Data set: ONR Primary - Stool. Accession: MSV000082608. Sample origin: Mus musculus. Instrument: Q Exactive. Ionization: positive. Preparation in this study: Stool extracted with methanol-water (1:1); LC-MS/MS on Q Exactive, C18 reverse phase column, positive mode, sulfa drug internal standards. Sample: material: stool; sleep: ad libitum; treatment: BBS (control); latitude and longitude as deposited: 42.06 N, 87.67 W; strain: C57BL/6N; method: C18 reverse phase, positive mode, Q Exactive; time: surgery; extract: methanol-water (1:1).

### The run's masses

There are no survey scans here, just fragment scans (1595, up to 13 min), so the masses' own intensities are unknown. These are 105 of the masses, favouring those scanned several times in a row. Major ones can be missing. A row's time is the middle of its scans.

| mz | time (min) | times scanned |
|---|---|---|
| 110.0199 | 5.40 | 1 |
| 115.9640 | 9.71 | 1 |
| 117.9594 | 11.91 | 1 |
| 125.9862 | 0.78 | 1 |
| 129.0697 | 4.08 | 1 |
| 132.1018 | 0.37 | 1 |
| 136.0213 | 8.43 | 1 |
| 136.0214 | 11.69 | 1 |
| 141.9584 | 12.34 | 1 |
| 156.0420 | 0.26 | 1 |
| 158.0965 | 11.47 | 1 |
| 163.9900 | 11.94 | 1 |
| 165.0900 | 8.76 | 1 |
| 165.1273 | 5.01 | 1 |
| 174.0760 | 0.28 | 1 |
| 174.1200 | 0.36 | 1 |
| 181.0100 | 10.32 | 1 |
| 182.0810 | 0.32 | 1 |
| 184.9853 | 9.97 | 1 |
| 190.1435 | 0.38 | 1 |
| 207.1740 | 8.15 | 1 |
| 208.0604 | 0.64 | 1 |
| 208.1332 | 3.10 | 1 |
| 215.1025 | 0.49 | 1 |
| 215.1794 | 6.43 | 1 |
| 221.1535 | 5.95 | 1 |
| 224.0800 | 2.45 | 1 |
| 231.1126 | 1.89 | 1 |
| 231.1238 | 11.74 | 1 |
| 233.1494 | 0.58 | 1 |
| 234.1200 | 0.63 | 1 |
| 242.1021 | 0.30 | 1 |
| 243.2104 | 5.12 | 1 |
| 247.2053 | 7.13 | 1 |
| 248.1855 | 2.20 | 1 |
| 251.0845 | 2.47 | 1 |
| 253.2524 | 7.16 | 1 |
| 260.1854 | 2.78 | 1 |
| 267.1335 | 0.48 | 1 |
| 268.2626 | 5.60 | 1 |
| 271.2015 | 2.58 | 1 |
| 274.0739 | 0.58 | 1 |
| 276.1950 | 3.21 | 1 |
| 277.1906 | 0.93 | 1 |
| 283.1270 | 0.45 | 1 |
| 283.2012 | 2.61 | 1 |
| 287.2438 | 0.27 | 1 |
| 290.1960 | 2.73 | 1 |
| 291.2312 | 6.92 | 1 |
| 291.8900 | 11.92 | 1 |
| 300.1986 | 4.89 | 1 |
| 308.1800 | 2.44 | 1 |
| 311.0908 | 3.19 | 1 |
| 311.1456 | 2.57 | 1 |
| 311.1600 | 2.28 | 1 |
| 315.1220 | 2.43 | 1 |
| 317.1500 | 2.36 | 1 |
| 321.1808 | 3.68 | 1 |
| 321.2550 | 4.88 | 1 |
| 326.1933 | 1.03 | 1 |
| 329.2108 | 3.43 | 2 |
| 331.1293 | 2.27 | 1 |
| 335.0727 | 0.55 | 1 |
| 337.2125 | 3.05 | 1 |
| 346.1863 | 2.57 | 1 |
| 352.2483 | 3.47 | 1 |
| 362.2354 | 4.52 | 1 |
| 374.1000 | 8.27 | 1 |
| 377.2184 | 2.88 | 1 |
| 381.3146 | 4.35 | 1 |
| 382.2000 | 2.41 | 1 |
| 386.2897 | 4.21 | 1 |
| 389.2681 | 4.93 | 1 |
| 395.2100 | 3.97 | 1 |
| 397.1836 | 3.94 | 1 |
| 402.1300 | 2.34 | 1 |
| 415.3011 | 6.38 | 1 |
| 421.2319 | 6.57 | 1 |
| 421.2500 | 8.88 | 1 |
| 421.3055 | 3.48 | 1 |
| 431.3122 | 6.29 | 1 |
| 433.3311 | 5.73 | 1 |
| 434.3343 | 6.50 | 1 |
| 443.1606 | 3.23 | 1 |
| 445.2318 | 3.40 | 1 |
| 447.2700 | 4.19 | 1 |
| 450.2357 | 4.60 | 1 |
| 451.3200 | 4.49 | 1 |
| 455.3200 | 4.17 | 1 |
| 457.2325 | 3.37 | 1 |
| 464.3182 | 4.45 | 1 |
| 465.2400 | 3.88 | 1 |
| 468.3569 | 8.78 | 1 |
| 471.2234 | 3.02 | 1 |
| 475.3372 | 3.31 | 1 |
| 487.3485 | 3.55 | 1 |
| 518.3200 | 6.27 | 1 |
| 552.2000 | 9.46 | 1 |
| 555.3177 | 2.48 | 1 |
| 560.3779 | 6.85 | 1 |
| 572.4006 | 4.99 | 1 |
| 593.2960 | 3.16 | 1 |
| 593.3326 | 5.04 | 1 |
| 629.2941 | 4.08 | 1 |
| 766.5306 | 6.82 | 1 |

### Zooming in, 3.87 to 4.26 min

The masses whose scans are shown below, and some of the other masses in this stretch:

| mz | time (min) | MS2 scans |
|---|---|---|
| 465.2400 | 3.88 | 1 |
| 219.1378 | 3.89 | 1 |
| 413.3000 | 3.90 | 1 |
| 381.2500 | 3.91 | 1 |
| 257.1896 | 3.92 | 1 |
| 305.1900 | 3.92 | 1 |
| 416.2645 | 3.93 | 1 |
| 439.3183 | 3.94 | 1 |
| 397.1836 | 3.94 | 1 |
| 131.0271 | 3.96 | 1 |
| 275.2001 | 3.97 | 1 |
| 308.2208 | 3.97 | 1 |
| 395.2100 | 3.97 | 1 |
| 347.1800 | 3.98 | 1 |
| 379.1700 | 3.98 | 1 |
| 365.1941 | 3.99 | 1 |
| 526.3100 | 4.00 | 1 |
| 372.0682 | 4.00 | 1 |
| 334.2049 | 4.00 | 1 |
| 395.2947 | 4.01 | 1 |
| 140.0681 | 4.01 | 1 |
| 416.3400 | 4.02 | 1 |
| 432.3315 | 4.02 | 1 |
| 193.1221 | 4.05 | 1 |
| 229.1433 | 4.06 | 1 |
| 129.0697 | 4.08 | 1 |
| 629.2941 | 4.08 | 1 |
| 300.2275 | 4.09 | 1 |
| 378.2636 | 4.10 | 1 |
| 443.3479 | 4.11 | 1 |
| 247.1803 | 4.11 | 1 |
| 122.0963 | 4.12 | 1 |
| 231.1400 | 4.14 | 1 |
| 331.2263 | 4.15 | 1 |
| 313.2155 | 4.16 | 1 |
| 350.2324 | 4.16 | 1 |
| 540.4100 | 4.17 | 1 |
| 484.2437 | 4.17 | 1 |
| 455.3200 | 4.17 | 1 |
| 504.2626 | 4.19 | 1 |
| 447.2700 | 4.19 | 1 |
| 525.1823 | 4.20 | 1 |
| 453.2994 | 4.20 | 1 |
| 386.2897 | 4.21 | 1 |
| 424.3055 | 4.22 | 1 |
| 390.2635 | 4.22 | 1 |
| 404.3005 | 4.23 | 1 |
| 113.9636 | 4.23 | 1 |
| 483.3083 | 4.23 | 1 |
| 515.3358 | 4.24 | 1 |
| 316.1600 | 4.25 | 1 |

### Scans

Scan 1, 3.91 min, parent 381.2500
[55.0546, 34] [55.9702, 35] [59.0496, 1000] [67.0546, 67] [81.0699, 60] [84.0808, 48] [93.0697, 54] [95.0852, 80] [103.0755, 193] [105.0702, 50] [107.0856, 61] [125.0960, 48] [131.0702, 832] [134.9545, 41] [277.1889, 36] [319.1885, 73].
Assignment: Ion C18H37O8+, likely [M+H]+ of C18H36O8; structure open. Confidence 0.94. Likely class: Organooxygen compounds.
Structure candidates for C18H36O8 [M+H]+, most likely first: CC(O)COC(C)COC(C)COC(C)COC(C)COC(C)C(=O)O (in silico), p=18%; CC(O)COC(C)COC(C)COC(C)C(=O)OC(C)COC(C)CO, p=5%; CC(O)COC(C)COC(C)COC(C)COC(C)COCCC(=O)O, p=3%; none of these, p=74%
Assigned peaks: m/z 59.0496 C3H7O+; m/z 67.0546 C5H7+; m/z 81.0699 C6H9+; m/z 93.0697 C7H9+; m/z 95.0852 C7H11+; m/z 103.0755 C5H11O2+; m/z 105.0702 C8H9+; m/z 107.0856 C8H11+; m/z 125.0960 C8H13O+; m/z 131.0702 C6H11O3+

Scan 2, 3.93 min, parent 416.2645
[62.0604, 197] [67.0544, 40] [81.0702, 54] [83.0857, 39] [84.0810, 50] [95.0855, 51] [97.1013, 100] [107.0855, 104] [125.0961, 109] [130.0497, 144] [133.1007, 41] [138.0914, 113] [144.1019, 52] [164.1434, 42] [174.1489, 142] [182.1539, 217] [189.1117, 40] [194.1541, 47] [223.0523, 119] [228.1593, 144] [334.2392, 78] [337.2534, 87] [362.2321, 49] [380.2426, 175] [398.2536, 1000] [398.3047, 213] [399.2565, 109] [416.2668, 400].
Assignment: Tentative composition C21H38NO7+. Confidence 0.50.
Assigned peaks: m/z 62.0604 C2H8NO+; m/z 67.0544 C5H7+; m/z 81.0702 C6H9+; m/z 84.0810 C5H10N+; m/z 95.0855 C7H11+; m/z 97.1013 C7H13+; m/z 107.0855 C8H11+; m/z 125.0961 C8H13O+; m/z 130.0497 C5H8NO3+; m/z 133.1007 C10H13+; m/z 138.0914 C8H12NO+; m/z 144.1019 C7H14NO2+; m/z 164.1434 C11H18N+; m/z 174.1489 C9H20NO2+; m/z 182.1539 C11H20NO+; m/z 189.1117 C9H17O4+; m/z 194.1541 C12H20NO+; m/z 228.1593 C12H22NO3+; m/z 362.2321 C21H32NO4+; m/z 380.2426 C21H34NO5+; m/z 398.2536 C21H36NO6+; m/z 416.2668 C21H38NO7+ (precursor)

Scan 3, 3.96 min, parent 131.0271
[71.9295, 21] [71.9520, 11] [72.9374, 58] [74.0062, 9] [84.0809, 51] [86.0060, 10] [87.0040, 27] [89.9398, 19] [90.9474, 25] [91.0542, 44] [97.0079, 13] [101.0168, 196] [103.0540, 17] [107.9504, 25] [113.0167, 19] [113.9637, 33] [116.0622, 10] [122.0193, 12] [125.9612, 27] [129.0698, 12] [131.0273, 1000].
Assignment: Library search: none. No formula scored well. Precursor loses CH2O to 101.0168.

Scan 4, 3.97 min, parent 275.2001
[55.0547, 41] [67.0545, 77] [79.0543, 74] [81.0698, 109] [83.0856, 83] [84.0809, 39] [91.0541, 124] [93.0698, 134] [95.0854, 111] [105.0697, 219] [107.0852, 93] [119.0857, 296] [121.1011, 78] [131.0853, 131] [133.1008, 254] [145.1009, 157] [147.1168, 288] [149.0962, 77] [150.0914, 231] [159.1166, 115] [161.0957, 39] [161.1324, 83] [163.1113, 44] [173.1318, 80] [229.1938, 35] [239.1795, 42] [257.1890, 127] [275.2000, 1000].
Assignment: [M+H-H2O]+ of FA 18:4;O, C18H28O3; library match, given at the level the spectrum supports. The places of the oxygens and of any double bond are not determined. Compound class: fatty acid.
Assigned peaks: m/z 55.0547 C4H7+; m/z 67.0545 C5H7+; m/z 79.0543 C6H7+; m/z 81.0698 C6H9+; m/z 83.0856 C6H11+; m/z 91.0541 C7H7+; m/z 93.0698 C7H9+; m/z 95.0854 C7H11+; m/z 105.0697 C8H9+; m/z 107.0852 C8H11+; m/z 119.0857 C9H11+; m/z 121.1011 C9H13+; m/z 131.0853 C10H11+; m/z 133.1008 C10H13+; m/z 145.1009 C11H13+; m/z 147.1168 C11H15+; m/z 149.0962 C10H13O+; m/z 159.1166 C12H15+; m/z 161.1324 C12H17+; m/z 163.1113 C11H15O+; m/z 173.1318 C13H17+; m/z 257.1890 C18H25O+; m/z 275.2000 C18H27O2+ (precursor)

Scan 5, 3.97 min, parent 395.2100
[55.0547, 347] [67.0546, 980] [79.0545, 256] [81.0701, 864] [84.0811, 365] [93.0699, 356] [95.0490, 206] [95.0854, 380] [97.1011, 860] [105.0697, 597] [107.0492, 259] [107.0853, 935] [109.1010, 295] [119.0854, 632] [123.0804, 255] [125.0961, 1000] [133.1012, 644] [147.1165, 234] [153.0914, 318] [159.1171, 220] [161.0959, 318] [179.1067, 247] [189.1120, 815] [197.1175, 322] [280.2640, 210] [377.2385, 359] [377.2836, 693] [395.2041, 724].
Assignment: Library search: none. No formula scored well. Small ions: 159.1171 C12H15+, 153.0914 C9H13O2+, 147.1165 C11H15+, 133.1012 C10H13+, 125.0961 C8H13O+, 123.0804 C8H11O+, 119.0854 C9H11+, 109.1010 C8H13+, 107.0853 C8H11+, 107.0492 C7H7O+, 105.0697 C8H9+, 97.1011 C7H13+, 95.0854 C7H11+, 95.0490 C6H7O+, 93.0699 C7H9+, 84.0811 C5H10N+, 81.0701 C6H9+, 79.0545 C6H7+, 67.0546 C5H7+, 55.0547 C4H7+. Often a marker: 84.0811 (lysine or pipecolate immonium); isomers are possible.

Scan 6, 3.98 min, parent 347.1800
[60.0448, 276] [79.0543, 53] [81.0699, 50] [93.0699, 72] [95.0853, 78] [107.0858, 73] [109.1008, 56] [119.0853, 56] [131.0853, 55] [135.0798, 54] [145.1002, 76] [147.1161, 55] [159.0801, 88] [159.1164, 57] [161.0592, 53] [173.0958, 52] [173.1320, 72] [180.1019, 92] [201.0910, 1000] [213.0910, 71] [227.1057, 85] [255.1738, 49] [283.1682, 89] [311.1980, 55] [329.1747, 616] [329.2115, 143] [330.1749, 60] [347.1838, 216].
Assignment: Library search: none. No formula scored well. Small ions: 173.1320 C13H17+, 159.1164 C12H15+, 147.1161 C11H15+, 131.0853 C10H11+, 119.0853 C9H11+, 109.1008 C8H13+, 107.0858 C8H11+, 95.0853 C7H11+, 93.0699 C7H9+, 79.0543 C6H7+, 60.0448 C2H6NO+.

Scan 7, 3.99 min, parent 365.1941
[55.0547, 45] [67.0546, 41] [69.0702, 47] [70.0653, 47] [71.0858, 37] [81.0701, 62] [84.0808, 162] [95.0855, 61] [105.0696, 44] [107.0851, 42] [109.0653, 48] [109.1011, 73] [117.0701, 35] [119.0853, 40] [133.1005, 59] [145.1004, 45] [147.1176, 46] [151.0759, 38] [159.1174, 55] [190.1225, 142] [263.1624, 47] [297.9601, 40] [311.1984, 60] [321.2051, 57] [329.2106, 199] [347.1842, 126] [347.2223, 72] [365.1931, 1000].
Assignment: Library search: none. No formula scored well. Precursor loses H2O to 347.1842, CO2 to 321.2051. Small ions: 159.1174 C12H15+, 151.0759 C9H11O2+, 133.1005 C10H13+, 119.0853 C9H11+, 117.0701 C9H9+, 109.1011 C8H13+, 109.0653 C7H9O+, 107.0851 C8H11+, 105.0696 C8H9+, 95.0855 C7H11+, 84.0808 C5H10N+, 81.0701 C6H9+, 71.0858 C5H11+, 70.0653 C4H8N+, 69.0702 C5H9+, 67.0546 C5H7+, 55.0547 C4H7+. Often a marker: 84.0808 (lysine or pipecolate immonium), 70.0653 (proline immonium); isomers are possible.

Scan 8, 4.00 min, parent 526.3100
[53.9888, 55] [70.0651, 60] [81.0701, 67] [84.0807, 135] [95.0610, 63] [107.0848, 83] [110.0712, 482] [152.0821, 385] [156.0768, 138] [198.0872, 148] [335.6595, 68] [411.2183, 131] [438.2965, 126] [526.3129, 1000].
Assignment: Ion C26H44N3O8+, likely [M+H]+ of C26H43N3O8; structure open. A better scan would help confirm this. Confidence 0.81.
Assigned peaks: m/z 70.0651 C4H8N+; m/z 81.0701 C6H9+; m/z 84.0807 C5H10N+; m/z 95.0610 C5H7N2+; m/z 107.0848 C8H11+; m/z 110.0712 C5H8N3+; m/z 152.0821 C7H10N3O+; m/z 156.0768 C6H10N3O2+; m/z 198.0872 C8H12N3O3+; m/z 411.2183 C25H31O5+; m/z 438.2965 C23H40N3O5+; m/z 526.3129 C26H44N3O8+ (precursor)

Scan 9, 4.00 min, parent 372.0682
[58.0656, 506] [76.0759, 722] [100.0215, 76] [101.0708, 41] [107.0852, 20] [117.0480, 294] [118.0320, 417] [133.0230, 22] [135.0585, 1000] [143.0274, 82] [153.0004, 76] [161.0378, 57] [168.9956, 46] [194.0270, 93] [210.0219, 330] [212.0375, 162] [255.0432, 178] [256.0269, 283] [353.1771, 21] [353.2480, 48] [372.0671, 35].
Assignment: Ion C14H18N3O5S2+, likely [M+H]+ of C14H17N3O5S2; structure open. Confidence 0.80. Likely class: Benzothiazines.
Structure candidates for C14H17N3O5S2 [M+H]+, most likely first: CC(O)CNC(=S)NC(=O)C1=C(O)c2ccccc2S(=O)(=O)N1C (in silico), p=12%; none of these, p=88%
Assigned peaks: m/z 58.0656 C3H8N+; m/z 76.0759 C3H10NO+; m/z 100.0215 C4H6NS+; m/z 101.0708 C4H9N2O+; m/z 117.0480 C4H9N2S+; m/z 118.0320 C4H8NOS+; m/z 135.0585 C4H11N2OS+; m/z 143.0274 C5H7N2OS+; m/z 153.0004 C7H5O2S+; m/z 168.9956 C7H5O3S+; m/z 194.0270 C9H8NO2S+; m/z 210.0219 C9H8NO3S+; m/z 212.0375 C9H10NO3S+; m/z 255.0432 C10H11N2O4S+; m/z 256.0269 C10H10NO5S+; m/z 372.0671 C14H18N3O5S2+ (precursor)

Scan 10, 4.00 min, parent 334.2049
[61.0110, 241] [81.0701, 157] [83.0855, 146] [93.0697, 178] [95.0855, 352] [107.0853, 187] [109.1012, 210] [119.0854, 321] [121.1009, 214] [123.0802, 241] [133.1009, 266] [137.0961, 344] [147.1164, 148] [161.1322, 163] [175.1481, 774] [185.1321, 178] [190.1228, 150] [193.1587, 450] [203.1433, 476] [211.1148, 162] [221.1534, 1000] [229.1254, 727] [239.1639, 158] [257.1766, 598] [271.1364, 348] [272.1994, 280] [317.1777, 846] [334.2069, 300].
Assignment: Ion C16H32NO4S+, likely [M+NH4]+ of C16H28O4S; structure open. Confidence 0.85.
Assigned peaks: m/z 61.0110 C2H5S+; m/z 81.0701 C6H9+; m/z 83.0855 C6H11+; m/z 93.0697 C7H9+; m/z 95.0855 C7H11+; m/z 107.0853 C8H11+; m/z 109.1012 C8H13+; m/z 119.0854 C9H11+; m/z 121.1009 C9H13+; m/z 123.0802 C8H11O+; m/z 133.1009 C10H13+; m/z 137.0961 C9H13O+; m/z 147.1164 C11H15+; m/z 161.1322 C12H17+; m/z 175.1481 C13H19+; m/z 185.1321 C14H17+; m/z 193.1587 C13H21O+; m/z 203.1433 C14H19O+; m/z 221.1534 C14H21O2+; m/z 229.1254 C12H21O2S+; m/z 239.1639 C14H23O3+; m/z 271.1364 C14H23O3S+; m/z 317.1777 C16H29O4S+; m/z 334.2069 C16H32NO4S+ (precursor)

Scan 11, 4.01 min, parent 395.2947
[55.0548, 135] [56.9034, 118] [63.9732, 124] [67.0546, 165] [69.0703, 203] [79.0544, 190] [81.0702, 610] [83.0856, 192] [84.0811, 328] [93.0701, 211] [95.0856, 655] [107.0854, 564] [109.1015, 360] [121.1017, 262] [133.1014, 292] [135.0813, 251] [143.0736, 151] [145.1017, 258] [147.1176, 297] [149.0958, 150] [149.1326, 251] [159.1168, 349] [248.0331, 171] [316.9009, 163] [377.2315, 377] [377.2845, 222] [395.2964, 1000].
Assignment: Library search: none. No formula scored well. Precursor loses H2O to 377.2845. Small ions: 159.1168 C12H15+, 149.1326 C11H17+, 149.0958 C10H13O+, 145.1017 C11H13+, 133.1014 C10H13+, 121.1017 C9H13+, 109.1015 C8H13+, 107.0854 C8H11+, 95.0856 C7H11+, 93.0701 C7H9+, 84.0811 C5H10N+, 83.0856 C6H11+, 81.0702 C6H9+, 79.0544 C6H7+, 69.0703 C5H9+, 67.0546 C5H7+, 55.0548 C4H7+. Often a marker: 84.0811 (lysine or pipecolate immonium); isomers are possible.

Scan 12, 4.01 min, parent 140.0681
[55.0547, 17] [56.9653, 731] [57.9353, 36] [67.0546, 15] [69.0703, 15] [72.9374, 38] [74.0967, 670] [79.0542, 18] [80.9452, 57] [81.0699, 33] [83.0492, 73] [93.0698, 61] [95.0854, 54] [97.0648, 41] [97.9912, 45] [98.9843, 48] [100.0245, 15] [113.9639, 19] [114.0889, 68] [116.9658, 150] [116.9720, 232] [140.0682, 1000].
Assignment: Tentative composition C5H11NNaO2+. The call may need more than this one scan. Much of the strong signal is not assigned to this ion.

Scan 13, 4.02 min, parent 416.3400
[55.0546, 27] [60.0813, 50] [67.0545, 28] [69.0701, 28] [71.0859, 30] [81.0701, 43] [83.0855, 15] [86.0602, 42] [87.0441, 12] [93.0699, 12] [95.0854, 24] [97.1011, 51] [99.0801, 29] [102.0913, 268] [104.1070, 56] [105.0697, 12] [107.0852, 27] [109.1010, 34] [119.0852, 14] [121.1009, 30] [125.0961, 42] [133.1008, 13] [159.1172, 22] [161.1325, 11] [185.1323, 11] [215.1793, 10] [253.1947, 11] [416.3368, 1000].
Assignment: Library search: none. No formula scored well. Small ions: 159.1172 C12H15+, 125.0961 C8H13O+, 121.1009 C9H13+, 119.0852 C9H11+, 109.1010 C8H13+, 107.0852 C8H11+, 104.1070 C5H14NO+, 102.0913 C5H12NO+, 97.1011 C7H13+, 95.0854 C7H11+, 86.0602 C4H8NO+, 83.0855 C6H11+, 81.0701 C6H9+, 71.0859 C5H11+, 69.0701 C5H9+, 67.0545 C5H7+, 60.0813 C3H10N+, 55.0546 C4H7+. Often a marker: 104.1070 (choline); isomers are possible.

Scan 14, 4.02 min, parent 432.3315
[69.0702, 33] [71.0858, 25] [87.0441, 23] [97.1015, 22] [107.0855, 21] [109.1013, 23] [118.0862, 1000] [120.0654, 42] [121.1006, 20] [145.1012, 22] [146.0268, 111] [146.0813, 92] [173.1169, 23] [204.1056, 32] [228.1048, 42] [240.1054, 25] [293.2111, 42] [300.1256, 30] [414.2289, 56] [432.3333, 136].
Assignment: Tentative composition C23H46NO6+. The call may need more than this one scan. Confidence 0.64.

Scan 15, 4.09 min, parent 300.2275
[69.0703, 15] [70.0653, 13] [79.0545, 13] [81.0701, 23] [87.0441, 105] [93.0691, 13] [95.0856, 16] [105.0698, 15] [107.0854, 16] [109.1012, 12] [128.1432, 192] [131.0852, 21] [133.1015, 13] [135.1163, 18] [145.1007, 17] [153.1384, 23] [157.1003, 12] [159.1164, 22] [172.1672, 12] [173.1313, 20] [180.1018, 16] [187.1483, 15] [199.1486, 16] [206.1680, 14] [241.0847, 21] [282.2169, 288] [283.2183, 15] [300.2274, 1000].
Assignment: Formula only (level 4): C15H29N3O3, [M+H]+.
Assigned peaks: m/z 69.0703 C5H9+; m/z 70.0653 C4H8N+; m/z 79.0545 C6H7+; m/z 81.0701 C6H9+; m/z 87.0441 C4H7O2+; m/z 93.0691 C7H9+; m/z 95.0856 C7H11+; m/z 105.0698 C8H9+; m/z 107.0854 C8H11+; m/z 109.1012 C8H13+; m/z 128.1432 C8H18N+; m/z 131.0852 C10H11+; m/z 133.1015 C10H13+; m/z 135.1163 C10H15+; m/z 145.1007 C11H13+; m/z 153.1384 C9H17N2+; m/z 157.1003 C12H13+; m/z 159.1164 C12H15+; m/z 187.1483 C14H19+; m/z 282.2169 C15H28N3O2+; m/z 300.2274 C15H30N3O3+ (precursor)

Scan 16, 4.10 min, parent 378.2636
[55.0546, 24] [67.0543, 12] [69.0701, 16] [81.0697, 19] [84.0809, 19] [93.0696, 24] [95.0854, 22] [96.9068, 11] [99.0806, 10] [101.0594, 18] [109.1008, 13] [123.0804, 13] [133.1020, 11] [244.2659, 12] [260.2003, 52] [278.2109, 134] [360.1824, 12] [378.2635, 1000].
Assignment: Composition C22H36NO4+; not identified further. Confidence 1.00.
Assigned peaks: m/z 55.0546 C4H7+; m/z 67.0543 C5H7+; m/z 69.0701 C5H9+; m/z 81.0697 C6H9+; m/z 84.0809 C5H10N+; m/z 93.0696 C7H9+; m/z 95.0854 C7H11+; m/z 99.0806 C6H11O+; m/z 101.0594 C5H9O2+; m/z 109.1008 C8H13+; m/z 123.0804 C8H11O+; m/z 133.1020 C10H13+; m/z 260.2003 C17H26NO+; m/z 278.2109 C17H28NO2+; m/z 378.2635 C22H36NO4+ (precursor)

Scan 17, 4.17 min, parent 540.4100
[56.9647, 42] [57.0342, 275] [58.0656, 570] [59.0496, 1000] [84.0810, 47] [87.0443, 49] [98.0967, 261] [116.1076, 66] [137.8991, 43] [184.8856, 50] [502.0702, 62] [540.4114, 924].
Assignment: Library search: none. Candidate ion formulas, none certain: C27H58NO9+, score 0.79. Under C27H58NO9+: fragment formulas: 87.0443 C4H7O2+, 59.0496 C3H7O+, 57.0342 C3H5O+.

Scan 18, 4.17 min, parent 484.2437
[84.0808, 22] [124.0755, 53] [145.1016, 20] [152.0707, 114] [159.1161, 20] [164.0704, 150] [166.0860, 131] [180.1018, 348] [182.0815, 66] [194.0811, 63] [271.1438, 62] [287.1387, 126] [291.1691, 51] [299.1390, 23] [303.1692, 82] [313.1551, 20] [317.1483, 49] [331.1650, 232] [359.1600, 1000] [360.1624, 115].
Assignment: Ion C26H34N3O6+, likely [M+H]+ of C26H33N3O6; structure open. Confidence 0.92. Likely class: Tetrapyrroles and derivatives.
Assigned peaks: m/z 124.0755 C7H10NO+; m/z 152.0707 C8H10NO2+; m/z 164.0704 C9H10NO2+; m/z 166.0860 C9H12NO2+; m/z 180.1018 C10H14NO2+; m/z 182.0815 C9H12NO3+; m/z 194.0811 C10H12NO3+; m/z 271.1438 C16H19N2O2+; m/z 287.1387 C16H19N2O3+; m/z 291.1691 C16H23N2O3+; m/z 303.1692 C17H23N2O3+; m/z 317.1483 C17H21N2O4+; m/z 331.1650 C18H23N2O4+; m/z 359.1600 C19H23N2O5+

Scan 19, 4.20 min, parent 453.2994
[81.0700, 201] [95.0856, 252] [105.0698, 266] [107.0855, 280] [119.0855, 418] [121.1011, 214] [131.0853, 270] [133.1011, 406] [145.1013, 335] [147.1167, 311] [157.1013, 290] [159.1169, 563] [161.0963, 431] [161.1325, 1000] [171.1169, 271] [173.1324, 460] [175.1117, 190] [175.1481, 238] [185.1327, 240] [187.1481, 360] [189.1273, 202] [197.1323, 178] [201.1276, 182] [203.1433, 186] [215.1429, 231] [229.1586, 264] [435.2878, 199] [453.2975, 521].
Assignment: Composition C29H41O4+; not identified further. Confidence 0.92.
Assigned peaks: m/z 81.0700 C6H9+; m/z 95.0856 C7H11+; m/z 105.0698 C8H9+; m/z 107.0855 C8H11+; m/z 119.0855 C9H11+; m/z 121.1011 C9H13+; m/z 131.0853 C10H11+; m/z 133.1011 C10H13+; m/z 145.1013 C11H13+; m/z 147.1167 C11H15+; m/z 157.1013 C12H13+; m/z 159.1169 C12H15+; m/z 161.0963 C11H13O+; m/z 161.1325 C12H17+; m/z 171.1169 C13H15+; m/z 173.1324 C13H17+; m/z 175.1117 C12H15O+; m/z 175.1481 C13H19+; m/z 185.1327 C14H17+; m/z 187.1481 C14H19+; m/z 189.1273 C13H17O+; m/z 197.1323 C15H17+; m/z 201.1276 C14H17O+; m/z 203.1433 C14H19O+; m/z 215.1429 C15H19O+; m/z 229.1586 C16H21O+; m/z 435.2878 C29H39O3+; m/z 453.2975 C29H41O4+ (precursor)

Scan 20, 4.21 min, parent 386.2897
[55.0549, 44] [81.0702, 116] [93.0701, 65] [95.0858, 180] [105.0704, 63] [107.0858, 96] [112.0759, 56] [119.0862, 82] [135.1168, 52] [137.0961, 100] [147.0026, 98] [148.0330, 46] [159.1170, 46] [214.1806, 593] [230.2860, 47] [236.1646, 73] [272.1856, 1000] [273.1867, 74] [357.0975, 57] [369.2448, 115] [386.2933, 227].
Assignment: Ion C21H40NO5+, likely [M+H]+ of C21H39NO5; structure open. Confidence 0.70.
Structure candidates, most likely first: Mycestericin E, CCCCCCC(=O)CCCCCCC=CCCC(O)C(N)(CO)C(=O)O as [M+H]+, p=5%; CCC1OC(=O)C(C)CC(C)CC(C)(O)CC(C)C(=N)C(C)C(O)C1(C)O as [M+H]+, p=3%; Beta-Cortol, CC12CCC(O)CC1CCC1C2C(O)CC2(C)C1CCC2(O)C(O)CO as [M+NH4]+, p=3%; none of these, p=89%
Assigned peaks: m/z 55.0549 C4H7+; m/z 81.0702 C6H9+; m/z 93.0701 C7H9+; m/z 95.0858 C7H11+; m/z 105.0704 C8H9+; m/z 107.0858 C8H11+; m/z 112.0759 C6H10NO+; m/z 119.0862 C9H11+; m/z 135.1168 C10H15+; m/z 137.0961 C9H13O+; m/z 159.1170 C12H15+; m/z 214.1806 C12H24NO2+; m/z 272.1856 C14H26NO4+; m/z 386.2933 C21H40NO5+ (precursor)

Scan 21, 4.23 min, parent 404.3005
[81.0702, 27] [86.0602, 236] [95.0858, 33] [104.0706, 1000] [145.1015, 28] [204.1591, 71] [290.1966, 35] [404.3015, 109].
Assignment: Tentative composition C21H42NO6+. Another ion of the same compound would help confirm this. Confidence 0.67.
Assigned peaks: m/z 86.0602 C4H8NO+; m/z 104.0706 C4H10NO2+; m/z 204.1591 C10H22NO3+; m/z 404.3015 C21H42NO6+ (precursor)

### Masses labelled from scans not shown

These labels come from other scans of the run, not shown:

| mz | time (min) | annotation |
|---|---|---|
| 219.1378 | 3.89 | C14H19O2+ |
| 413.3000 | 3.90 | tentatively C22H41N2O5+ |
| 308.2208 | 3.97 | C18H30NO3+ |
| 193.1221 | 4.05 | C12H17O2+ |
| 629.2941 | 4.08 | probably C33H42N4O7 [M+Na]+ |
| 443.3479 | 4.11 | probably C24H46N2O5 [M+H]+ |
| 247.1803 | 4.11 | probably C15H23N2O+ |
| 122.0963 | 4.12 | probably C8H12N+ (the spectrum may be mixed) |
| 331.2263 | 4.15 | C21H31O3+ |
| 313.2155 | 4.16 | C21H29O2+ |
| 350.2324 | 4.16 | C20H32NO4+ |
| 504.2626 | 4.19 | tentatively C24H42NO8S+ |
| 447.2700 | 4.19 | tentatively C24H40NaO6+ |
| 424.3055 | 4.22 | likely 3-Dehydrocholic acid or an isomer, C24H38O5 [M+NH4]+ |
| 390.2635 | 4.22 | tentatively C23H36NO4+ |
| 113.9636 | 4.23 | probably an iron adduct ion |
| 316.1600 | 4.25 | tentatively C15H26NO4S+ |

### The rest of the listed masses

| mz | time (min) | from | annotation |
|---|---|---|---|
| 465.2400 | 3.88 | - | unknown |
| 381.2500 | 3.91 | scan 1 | probably C18H36O8 [M+H]+ |
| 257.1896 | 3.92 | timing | probably [M+H-2H2O]+ of the molecule that gives 275.2001 (putatively FA 18:4;O) |
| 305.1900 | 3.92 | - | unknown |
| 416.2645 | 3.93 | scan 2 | tentatively C21H38NO7+ |
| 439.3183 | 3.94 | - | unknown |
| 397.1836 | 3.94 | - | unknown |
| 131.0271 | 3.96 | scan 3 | unknown |
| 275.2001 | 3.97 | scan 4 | putatively FA 18:4;O, C18H28O3 [M+H-H2O]+ |
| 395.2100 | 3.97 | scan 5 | unknown |
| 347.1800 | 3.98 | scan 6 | unknown |
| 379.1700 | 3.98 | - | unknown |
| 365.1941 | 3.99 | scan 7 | unknown |
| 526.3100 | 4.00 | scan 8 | probably C26H43N3O8 [M+H]+ |
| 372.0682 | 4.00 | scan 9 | probably C14H17N3O5S2 [M+H]+ |
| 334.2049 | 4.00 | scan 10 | probably C16H28O4S [M+NH4]+ |
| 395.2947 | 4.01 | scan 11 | unknown |
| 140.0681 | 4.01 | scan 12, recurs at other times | tentatively C5H11NNaO2+ (the spectrum may be mixed) (perhaps background, or a peak's tail) |
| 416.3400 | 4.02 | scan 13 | unknown |
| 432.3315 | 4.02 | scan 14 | tentatively C23H46NO6+ |
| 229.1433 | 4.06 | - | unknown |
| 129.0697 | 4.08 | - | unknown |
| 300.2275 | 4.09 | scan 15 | probably C15H29N3O3 [M+H]+ |
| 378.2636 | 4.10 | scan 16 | C22H36NO4+ |
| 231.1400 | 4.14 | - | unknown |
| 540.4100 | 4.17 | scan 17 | unknown |
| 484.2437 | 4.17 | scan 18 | probably C26H33N3O6 [M+H]+ |
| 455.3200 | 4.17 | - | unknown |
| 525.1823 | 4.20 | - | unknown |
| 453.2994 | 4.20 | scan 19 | C29H41O4+ |
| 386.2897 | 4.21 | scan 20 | probably C21H39NO5 [M+H]+ |
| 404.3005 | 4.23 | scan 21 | tentatively C21H42NO6+ |
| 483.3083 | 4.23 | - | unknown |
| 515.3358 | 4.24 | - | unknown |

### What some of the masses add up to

- At 3.97 min, 2 masses probably come from one molecule, putatively FA 18:4;O (C18H28O3): 275.2001 [M+H-H2O]+ and 257.1896 [M+H-2H2O]+.